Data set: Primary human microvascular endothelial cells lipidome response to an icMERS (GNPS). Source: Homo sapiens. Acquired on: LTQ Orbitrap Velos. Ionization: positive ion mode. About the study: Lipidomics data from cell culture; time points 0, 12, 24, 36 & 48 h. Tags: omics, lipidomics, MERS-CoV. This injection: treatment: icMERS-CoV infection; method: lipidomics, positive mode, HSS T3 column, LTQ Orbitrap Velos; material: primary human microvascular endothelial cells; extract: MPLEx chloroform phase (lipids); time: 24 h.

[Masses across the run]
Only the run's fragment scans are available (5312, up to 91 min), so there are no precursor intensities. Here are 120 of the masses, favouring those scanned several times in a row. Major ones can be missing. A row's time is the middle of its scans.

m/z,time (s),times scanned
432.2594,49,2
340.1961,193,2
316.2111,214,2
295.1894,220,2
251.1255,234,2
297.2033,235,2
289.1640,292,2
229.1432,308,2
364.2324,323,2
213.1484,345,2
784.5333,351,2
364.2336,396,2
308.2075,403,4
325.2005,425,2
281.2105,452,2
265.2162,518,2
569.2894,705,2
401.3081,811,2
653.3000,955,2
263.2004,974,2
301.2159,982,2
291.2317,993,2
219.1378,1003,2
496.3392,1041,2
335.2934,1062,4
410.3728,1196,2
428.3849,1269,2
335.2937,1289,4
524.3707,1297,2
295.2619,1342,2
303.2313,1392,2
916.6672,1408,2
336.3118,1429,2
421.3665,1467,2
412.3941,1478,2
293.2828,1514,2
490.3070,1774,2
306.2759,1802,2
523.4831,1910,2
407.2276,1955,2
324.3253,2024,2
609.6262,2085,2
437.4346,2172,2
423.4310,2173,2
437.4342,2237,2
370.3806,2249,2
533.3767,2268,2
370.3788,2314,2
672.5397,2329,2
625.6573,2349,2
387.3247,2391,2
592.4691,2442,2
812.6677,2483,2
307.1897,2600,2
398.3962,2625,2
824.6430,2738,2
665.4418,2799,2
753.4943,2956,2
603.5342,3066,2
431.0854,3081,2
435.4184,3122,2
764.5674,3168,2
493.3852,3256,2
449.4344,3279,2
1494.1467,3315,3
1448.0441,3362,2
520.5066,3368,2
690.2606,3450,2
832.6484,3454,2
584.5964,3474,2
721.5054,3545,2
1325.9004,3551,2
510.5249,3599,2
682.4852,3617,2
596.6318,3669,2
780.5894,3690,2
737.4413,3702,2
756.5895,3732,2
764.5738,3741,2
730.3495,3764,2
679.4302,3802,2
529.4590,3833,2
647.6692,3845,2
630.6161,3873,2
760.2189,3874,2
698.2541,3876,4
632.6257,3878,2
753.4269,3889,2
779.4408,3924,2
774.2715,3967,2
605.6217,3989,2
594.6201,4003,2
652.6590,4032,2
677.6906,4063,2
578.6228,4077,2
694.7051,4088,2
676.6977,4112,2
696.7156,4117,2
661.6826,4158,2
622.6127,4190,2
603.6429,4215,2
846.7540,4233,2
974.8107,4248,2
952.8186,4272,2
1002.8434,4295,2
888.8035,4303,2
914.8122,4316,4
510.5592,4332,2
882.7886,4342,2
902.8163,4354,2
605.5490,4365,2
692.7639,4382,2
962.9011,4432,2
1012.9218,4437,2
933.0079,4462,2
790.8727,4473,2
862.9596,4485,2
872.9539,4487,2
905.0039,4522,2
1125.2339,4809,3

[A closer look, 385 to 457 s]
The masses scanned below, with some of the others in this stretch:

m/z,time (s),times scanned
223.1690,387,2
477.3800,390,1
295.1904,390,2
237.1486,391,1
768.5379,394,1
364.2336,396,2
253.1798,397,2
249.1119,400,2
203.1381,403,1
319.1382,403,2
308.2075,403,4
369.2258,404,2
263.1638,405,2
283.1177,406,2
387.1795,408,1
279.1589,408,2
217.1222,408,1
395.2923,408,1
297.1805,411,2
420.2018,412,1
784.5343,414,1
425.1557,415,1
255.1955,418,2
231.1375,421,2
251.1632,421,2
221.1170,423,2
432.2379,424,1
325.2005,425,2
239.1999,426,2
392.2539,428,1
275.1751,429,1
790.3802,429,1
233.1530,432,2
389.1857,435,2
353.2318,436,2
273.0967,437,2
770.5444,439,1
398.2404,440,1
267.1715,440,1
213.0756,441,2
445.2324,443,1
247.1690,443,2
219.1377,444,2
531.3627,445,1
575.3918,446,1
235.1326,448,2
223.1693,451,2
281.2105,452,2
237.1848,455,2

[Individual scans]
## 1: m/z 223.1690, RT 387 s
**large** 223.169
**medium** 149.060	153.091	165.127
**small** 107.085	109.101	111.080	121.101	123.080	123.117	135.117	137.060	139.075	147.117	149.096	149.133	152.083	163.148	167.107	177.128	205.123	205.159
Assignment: Likely formula C14H22O2 ([M+H]+, ion C14H23O2+). (p = 0.94).
Peaks: 107.085 C8H11+; 109.101 C8H13+; 111.080 C7H11O+; 121.101 C9H13+; 123.080 C8H11O+; 123.117 C9H15+; 135.117 C10H15+; 137.060 C8H9O2+; 139.075 C8H11O2+; 147.117 C11H15+; 149.096 C10H13O+; 149.133 C11H17+; 152.083 C9H12O2+•; 153.091 C9H13O2+; 163.148 C12H19+; 165.127 C11H17O+; 167.107 C10H15O2+; 177.128 C12H17O+; 205.159 C14H21O+; 223.169 C14H23O2+ (precursor)

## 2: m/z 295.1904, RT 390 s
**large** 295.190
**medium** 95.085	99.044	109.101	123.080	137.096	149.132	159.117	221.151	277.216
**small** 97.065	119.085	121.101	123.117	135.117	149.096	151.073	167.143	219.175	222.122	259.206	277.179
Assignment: Ion formula C17H27O4+; adduct and structure open. (p = 0.98).
Peaks: 95.085 C7H11+; 97.065 C6H9O+; 99.044 C5H7O2+; 109.101 C8H13+; 119.085 C9H11+; 121.101 C9H13+; 123.080 C8H11O+; 123.117 C9H15+; 135.117 C10H15+; 137.096 C9H13O+; 149.096 C10H13O+; 149.132 C11H17+; 159.117 C12H15+; 167.143 C11H19O+; 219.175 C15H23O+; 277.179 C17H25O3+; 295.190 C17H27O4+ (precursor)

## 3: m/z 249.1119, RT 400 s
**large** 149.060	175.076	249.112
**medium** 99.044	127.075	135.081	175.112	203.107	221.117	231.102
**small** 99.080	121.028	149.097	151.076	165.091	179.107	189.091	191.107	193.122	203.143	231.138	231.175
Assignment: Ion formula C14H17O4+; adduct and structure open. (p = 1.00).
Peaks: 99.044 C5H7O2+; 121.028 C7H5O2+; 127.075 C7H11O2+; 135.081 C9H11O+; 149.060 C9H9O2+; 151.076 C9H11O2+; 175.076 C11H11O2+; 175.112 C12H15O+; 189.091 C12H13O2+; 203.107 C13H15O2+; 221.117 C13H17O3+; 231.102 C14H15O3+; 249.112 C14H17O4+ (precursor)

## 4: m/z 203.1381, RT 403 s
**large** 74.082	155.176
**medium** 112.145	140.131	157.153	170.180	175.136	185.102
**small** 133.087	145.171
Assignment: Fragments with one fitting formula: 133.087 C6H13O3+.

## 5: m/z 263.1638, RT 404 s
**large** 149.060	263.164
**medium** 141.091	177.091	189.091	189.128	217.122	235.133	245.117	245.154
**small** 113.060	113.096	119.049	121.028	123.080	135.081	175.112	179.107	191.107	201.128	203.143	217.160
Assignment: Ion formula C16H23O3+; adduct and structure open. (p = 1.00).
Peaks: 113.060 C6H9O2+; 113.096 C7H13O+; 121.028 C7H5O2+; 123.080 C8H11O+; 135.081 C9H11O+; 141.091 C8H13O2+; 149.060 C9H9O2+; 175.112 C12H15O+; 177.091 C11H13O2+; 189.091 C12H13O2+; 189.128 C13H17O+; 191.107 C12H15O2+; 201.128 C14H17O+; 203.143 C14H19O+; 217.122 C14H17O2+; 217.160 C15H21O+; 235.133 C14H19O3+; 245.154 C16H21O2+; 263.164 C16H23O3+ (precursor)

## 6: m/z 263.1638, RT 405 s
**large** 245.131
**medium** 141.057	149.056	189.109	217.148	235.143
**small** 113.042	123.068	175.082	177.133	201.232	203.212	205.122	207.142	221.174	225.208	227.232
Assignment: Ion formula C16H23O3+; adduct and structure open. This scan alone may not settle the call. Some main peaks are unassigned, so the spectrum may be mixed.

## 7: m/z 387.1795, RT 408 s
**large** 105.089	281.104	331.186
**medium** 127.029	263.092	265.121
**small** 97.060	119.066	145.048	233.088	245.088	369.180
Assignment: Tentative composition C22H27O6+. This scan alone may not settle the call. Some main peaks are unassigned, so the spectrum may be mixed.

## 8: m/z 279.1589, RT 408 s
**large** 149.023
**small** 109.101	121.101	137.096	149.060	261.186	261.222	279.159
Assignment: Ion formula C16H23O4+; adduct and structure open. (p = 1.00). Class: Benzene and substituted derivatives.
Peaks: 137.096 C9H13O+; 149.023 C8H5O3+; 149.060 C9H9O2+; 279.159 C16H23O4+ (precursor)

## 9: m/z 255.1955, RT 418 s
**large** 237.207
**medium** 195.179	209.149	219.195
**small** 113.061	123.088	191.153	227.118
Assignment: Likely formula C15H26O3 ([M+H]+, ion C15H27O3+). Some main peaks are unassigned, so the spectrum may be mixed.

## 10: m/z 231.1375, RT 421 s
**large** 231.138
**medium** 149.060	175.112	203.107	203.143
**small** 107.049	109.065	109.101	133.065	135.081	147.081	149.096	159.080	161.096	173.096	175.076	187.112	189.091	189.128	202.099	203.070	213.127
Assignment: Ion formula C15H19O2+; adduct and structure open. (p = 0.99).
Peaks: 107.049 C7H7O+; 109.065 C7H9O+; 109.101 C8H13+; 133.065 C9H9O+; 135.081 C9H11O+; 147.081 C10H11O+; 149.060 C9H9O2+; 149.096 C10H13O+; 159.080 C11H11O+; 161.096 C11H13O+; 173.096 C12H13O+; 175.076 C11H11O2+; 175.112 C12H15O+; 187.112 C13H15O+; 189.091 C12H13O2+; 189.128 C13H17O+; 202.099 C13H14O2+•; 203.107 C13H15O2+; 203.143 C14H19O+; 213.127 C15H17O+; 231.138 C15H19O2+ (precursor)

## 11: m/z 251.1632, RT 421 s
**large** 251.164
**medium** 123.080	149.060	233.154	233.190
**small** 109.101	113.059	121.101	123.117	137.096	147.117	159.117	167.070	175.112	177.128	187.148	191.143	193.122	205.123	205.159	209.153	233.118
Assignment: Ion formula C15H23O3+; adduct and structure open. (p = 1.00).
Peaks: 109.101 C8H13+; 113.059 C6H9O2+; 121.101 C9H13+; 123.080 C8H11O+; 123.117 C9H15+; 137.096 C9H13O+; 147.117 C11H15+; 149.060 C9H9O2+; 159.117 C12H15+; 167.070 C9H11O3+; 175.112 C12H15O+; 177.128 C12H17O+; 187.148 C14H19+; 191.143 C13H19O+; 193.122 C12H17O2+; 205.123 C13H17O2+; 205.159 C14H21O+; 209.153 C13H21O2+; 233.154 C15H21O2+; 251.164 C15H23O3+ (precursor)

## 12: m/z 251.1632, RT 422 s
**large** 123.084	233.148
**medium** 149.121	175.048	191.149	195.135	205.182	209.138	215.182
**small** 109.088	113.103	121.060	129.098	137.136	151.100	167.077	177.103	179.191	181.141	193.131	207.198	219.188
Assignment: Ion formula C15H23O3+; adduct and structure open. This scan alone may not settle the call. Some main peaks are unassigned, so the spectrum may be mixed.

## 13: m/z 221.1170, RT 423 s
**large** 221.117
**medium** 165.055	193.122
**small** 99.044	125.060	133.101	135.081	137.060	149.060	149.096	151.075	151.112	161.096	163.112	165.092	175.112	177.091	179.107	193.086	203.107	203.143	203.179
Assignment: Ion formula C13H17O3+; adduct and structure open. (p = 1.00).
Peaks: 99.044 C5H7O2+; 135.081 C9H11O+; 137.060 C8H9O2+; 149.060 C9H9O2+; 149.096 C10H13O+; 151.075 C9H11O2+; 151.112 C10H15O+; 161.096 C11H13O+; 163.112 C11H15O+; 165.055 C9H9O3+; 165.092 C10H13O2+; 175.112 C12H15O+; 177.091 C11H13O2+; 179.107 C11H15O2+; 193.086 C11H13O3+; 193.122 C12H17O2+; 203.107 C13H15O2+; 221.117 C13H17O3+ (precursor)

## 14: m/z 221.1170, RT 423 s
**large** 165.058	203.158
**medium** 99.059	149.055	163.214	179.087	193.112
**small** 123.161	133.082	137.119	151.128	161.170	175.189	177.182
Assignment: Ion formula C13H17O3+; adduct and structure open. This scan alone may not settle the call. Some main peaks are unassigned, so the spectrum may be mixed.

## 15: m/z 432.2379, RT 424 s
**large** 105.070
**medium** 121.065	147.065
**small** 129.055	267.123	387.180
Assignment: Tentative composition C24H34NO6+. (p = 0.85).
Peaks: 105.070 C8H9+; 121.065 C8H9O+; 129.055 C6H9O3+; 147.065 C6H11O4+; 267.123 C14H19O5+; 387.180 C22H27O6+

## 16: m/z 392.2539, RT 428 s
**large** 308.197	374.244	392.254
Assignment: Likely formula C21H33N3O4 ([M+H]+, ion C21H34N3O4+). (p = 0.99). Class: Benzene and substituted derivatives.
Peaks: 308.197 C16H26N3O3+; 374.244 C21H32N3O3+; 392.254 C21H34N3O4+ (precursor)
Ranked candidates for C21H33N3O4 [M+H]+: CC(C)(C)C(=O)Nc1cc(NC(=O)C(C)(C)C)c(O)c(NC(=O)C(C)(C)C)c1 (in silico) 0.04; CC(C)CC(=O)Nc1cc(NC(=O)CC(C)C)c(O)c(NC(=O)CC(C)C)c1 (in silico) 0.04; CCCCC(=O)Nc1cc(NC(=O)CCCC)c(O)c(NC(=O)CCCC)c1 (in silico) 0.03; not listed 0.89

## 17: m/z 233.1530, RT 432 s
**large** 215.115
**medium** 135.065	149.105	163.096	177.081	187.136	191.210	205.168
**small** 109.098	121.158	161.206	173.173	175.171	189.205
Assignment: Tentative composition C15H21O2+. Another ion of the same compound would help confirm this. Some main peaks are unassigned, so the spectrum may be mixed.

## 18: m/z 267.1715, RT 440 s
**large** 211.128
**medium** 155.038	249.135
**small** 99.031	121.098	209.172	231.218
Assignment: Ion formula C12H28O4P+; adduct and structure open. This scan alone may not settle the call. Some main peaks are unassigned, so the spectrum may be mixed.

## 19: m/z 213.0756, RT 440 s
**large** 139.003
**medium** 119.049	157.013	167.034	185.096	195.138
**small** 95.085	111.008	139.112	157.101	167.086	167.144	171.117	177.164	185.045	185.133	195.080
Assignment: Losses from the precursor: C2H6O to 167.034, C4H8 to 157.013. Candidate ion formulas, none certain: C10H13O5+ 0.63. The first would be C10H12O5 as [M+H]+. If C10H13O5+: fragment formulas: 185.045 C8H9O5+, 167.034 C8H7O4+, 157.013 C6H5O5+, 119.049 C8H7O+, 111.008 C5H3O3+.

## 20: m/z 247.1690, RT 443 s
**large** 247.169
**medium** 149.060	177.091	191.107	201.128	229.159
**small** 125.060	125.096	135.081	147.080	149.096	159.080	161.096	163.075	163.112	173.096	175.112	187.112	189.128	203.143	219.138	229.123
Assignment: Ion formula C16H23O2+; adduct and structure open. (p = 1.00).
Peaks: 125.060 C7H9O2+; 125.096 C8H13O+; 135.081 C9H11O+; 147.080 C10H11O+; 149.060 C9H9O2+; 149.096 C10H13O+; 159.080 C11H11O+; 161.096 C11H13O+; 163.075 C10H11O2+; 163.112 C11H15O+; 173.096 C12H13O+; 175.112 C12H15O+; 177.091 C11H13O2+; 187.112 C13H15O+; 189.128 C13H17O+; 191.107 C12H15O2+; 201.128 C14H17O+; 203.143 C14H19O+; 219.138 C14H19O2+; 229.159 C16H21O+; 247.169 C16H23O2+ (precursor)

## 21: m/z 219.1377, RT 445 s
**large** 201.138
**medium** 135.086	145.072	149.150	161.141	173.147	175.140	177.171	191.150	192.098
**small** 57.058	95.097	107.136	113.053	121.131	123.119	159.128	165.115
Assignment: Ion formula C14H19O2+; adduct and structure open. This scan alone may not settle the call. Some main peaks are unassigned, so the spectrum may be mixed.

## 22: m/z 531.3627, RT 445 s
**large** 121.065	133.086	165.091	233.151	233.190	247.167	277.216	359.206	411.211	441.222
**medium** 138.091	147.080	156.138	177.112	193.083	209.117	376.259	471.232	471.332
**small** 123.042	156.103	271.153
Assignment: Tentative composition C27H51N2O8+. (p = 0.58).
Peaks: 121.065 C8H9O+; 138.091 C8H12NO+; 147.080 C10H11O+; 156.138 C9H18NO+; 165.091 C10H13O2+; 209.117 C12H17O3+; 233.190 C16H25O+; 271.153 C14H23O5+; 277.216 C18H29O2+; 359.206 C18H31O7+; 471.332 C26H47O7+
Ranked candidates for C27H47NO8 [M+NH4]+: CC(C)(C)CC(C)(C)c1ccc(OCCOCCOCCOCCOCCOCCOC(N)=O)cc1 (in silico) 0.20; not listed 0.80

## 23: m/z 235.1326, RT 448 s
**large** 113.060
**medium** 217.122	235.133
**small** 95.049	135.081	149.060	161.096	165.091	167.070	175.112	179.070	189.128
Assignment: Ion formula C14H19O3+; adduct and structure open. (p = 0.99).
Peaks: 95.049 C6H7O+; 113.060 C6H9O2+; 135.081 C9H11O+; 149.060 C9H9O2+; 165.091 C10H13O2+; 167.070 C9H11O3+; 175.112 C12H15O+; 179.070 C10H11O3+; 189.128 C13H17O+; 217.122 C14H17O2+; 235.133 C14H19O3+ (precursor)

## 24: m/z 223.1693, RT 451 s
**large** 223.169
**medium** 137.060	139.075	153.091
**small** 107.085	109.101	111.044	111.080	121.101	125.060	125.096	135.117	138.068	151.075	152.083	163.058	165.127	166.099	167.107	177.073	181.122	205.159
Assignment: Ion formula C14H23O2+; adduct and structure open. (p = 0.92).
Peaks: 107.085 C8H11+; 109.101 C8H13+; 111.044 C6H7O2+; 111.080 C7H11O+; 121.101 C9H13+; 125.060 C7H9O2+; 125.096 C8H13O+; 135.117 C10H15+; 137.060 C8H9O2+; 138.068 C8H10O2+•; 139.075 C8H11O2+; 151.075 C9H11O2+; 152.083 C9H12O2+•; 153.091 C9H13O2+; 165.127 C11H17O+; 166.099 C10H14O2+•; 167.107 C10H15O2+; 181.122 C11H17O2+; 205.159 C14H21O+; 223.169 C14H23O2+ (precursor)

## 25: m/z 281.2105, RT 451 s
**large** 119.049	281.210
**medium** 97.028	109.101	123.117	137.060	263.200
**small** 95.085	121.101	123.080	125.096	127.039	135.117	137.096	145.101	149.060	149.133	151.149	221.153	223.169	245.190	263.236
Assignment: Ion formula C17H29O3+; adduct and structure open. (p = 1.00).
Peaks: 95.085 C7H11+; 97.028 C5H5O2+; 109.101 C8H13+; 119.049 C8H7O+; 121.101 C9H13+; 123.080 C8H11O+; 123.117 C9H15+; 125.096 C8H13O+; 127.039 C6H7O3+; 135.117 C10H15+; 137.060 C8H9O2+; 137.096 C9H13O+; 145.101 C11H13+; 149.060 C9H9O2+; 149.133 C11H17+; 151.149 C11H19+; 221.153 C14H21O2+; 223.169 C14H23O2+; 245.190 C17H25O+; 263.200 C17H27O2+; 281.210 C17H29O3+ (precursor)

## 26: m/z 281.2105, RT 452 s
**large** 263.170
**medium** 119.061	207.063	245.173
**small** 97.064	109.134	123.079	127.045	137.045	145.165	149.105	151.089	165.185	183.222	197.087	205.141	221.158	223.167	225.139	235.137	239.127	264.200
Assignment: Ion formula C17H29O3+; adduct and structure open. This scan alone may not settle the call. Some main peaks are unassigned, so the spectrum may be mixed.

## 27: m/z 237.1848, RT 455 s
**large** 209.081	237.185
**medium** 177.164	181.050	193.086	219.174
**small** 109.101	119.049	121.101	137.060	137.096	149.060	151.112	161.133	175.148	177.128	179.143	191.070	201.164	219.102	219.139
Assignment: Likely formula C15H24O2 ([M+H]+, ion C15H25O2+).

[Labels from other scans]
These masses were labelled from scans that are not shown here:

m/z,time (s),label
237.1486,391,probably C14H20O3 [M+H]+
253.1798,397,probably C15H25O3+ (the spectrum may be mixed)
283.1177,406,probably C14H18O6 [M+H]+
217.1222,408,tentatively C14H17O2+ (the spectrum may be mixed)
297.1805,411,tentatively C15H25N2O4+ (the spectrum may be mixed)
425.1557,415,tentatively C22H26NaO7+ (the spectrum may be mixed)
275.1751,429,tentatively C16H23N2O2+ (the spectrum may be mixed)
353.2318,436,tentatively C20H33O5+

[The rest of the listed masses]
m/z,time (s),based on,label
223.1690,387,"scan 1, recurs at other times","probably C14H22O2 [M+H]+ (perhaps background, or a peak's tail)"
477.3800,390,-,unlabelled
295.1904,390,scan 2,C17H27O4+
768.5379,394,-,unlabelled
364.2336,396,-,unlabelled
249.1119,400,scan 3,C14H17O4+
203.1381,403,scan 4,unlabelled
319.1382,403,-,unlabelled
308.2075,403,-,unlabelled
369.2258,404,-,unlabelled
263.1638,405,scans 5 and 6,C16H23O3+
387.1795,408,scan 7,tentatively C22H27O6+ (the spectrum may be mixed)
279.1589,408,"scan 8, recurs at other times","C16H23O4+ (perhaps background, or a peak's tail)"
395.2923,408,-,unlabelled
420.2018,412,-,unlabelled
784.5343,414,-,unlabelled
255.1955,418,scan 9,probably C15H26O3 [M+H]+ (the spectrum may be mixed)
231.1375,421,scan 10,C15H19O2+
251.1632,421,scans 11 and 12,C15H23O3+
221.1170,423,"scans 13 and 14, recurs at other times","C13H17O3+ (perhaps background, or a peak's tail)"
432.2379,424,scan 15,tentatively C24H34NO6+
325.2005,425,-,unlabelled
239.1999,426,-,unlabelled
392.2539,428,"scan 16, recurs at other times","probably C21H33N3O4 [M+H]+ (perhaps background, or a peak's tail)"
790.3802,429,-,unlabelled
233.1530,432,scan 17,tentatively C15H21O2+ (the spectrum may be mixed)
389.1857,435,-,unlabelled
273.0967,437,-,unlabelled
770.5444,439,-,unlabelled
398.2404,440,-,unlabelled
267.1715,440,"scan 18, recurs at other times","probably C12H28O4P+ (the spectrum may be mixed) (perhaps background, or a peak's tail)"
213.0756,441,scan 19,unlabelled
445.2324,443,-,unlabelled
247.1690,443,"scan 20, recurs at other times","C16H23O2+ (perhaps background, or a peak's tail)"
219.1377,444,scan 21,probably C14H19O2+ (the spectrum may be mixed)
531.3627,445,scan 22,tentatively C27H51N2O8+
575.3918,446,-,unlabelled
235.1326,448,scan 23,C14H19O3+
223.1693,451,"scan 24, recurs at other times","C14H23O2+ (perhaps background, or a peak's tail)"
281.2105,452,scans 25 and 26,C17H29O3+
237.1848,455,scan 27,probably C15H24O2 [M+H]+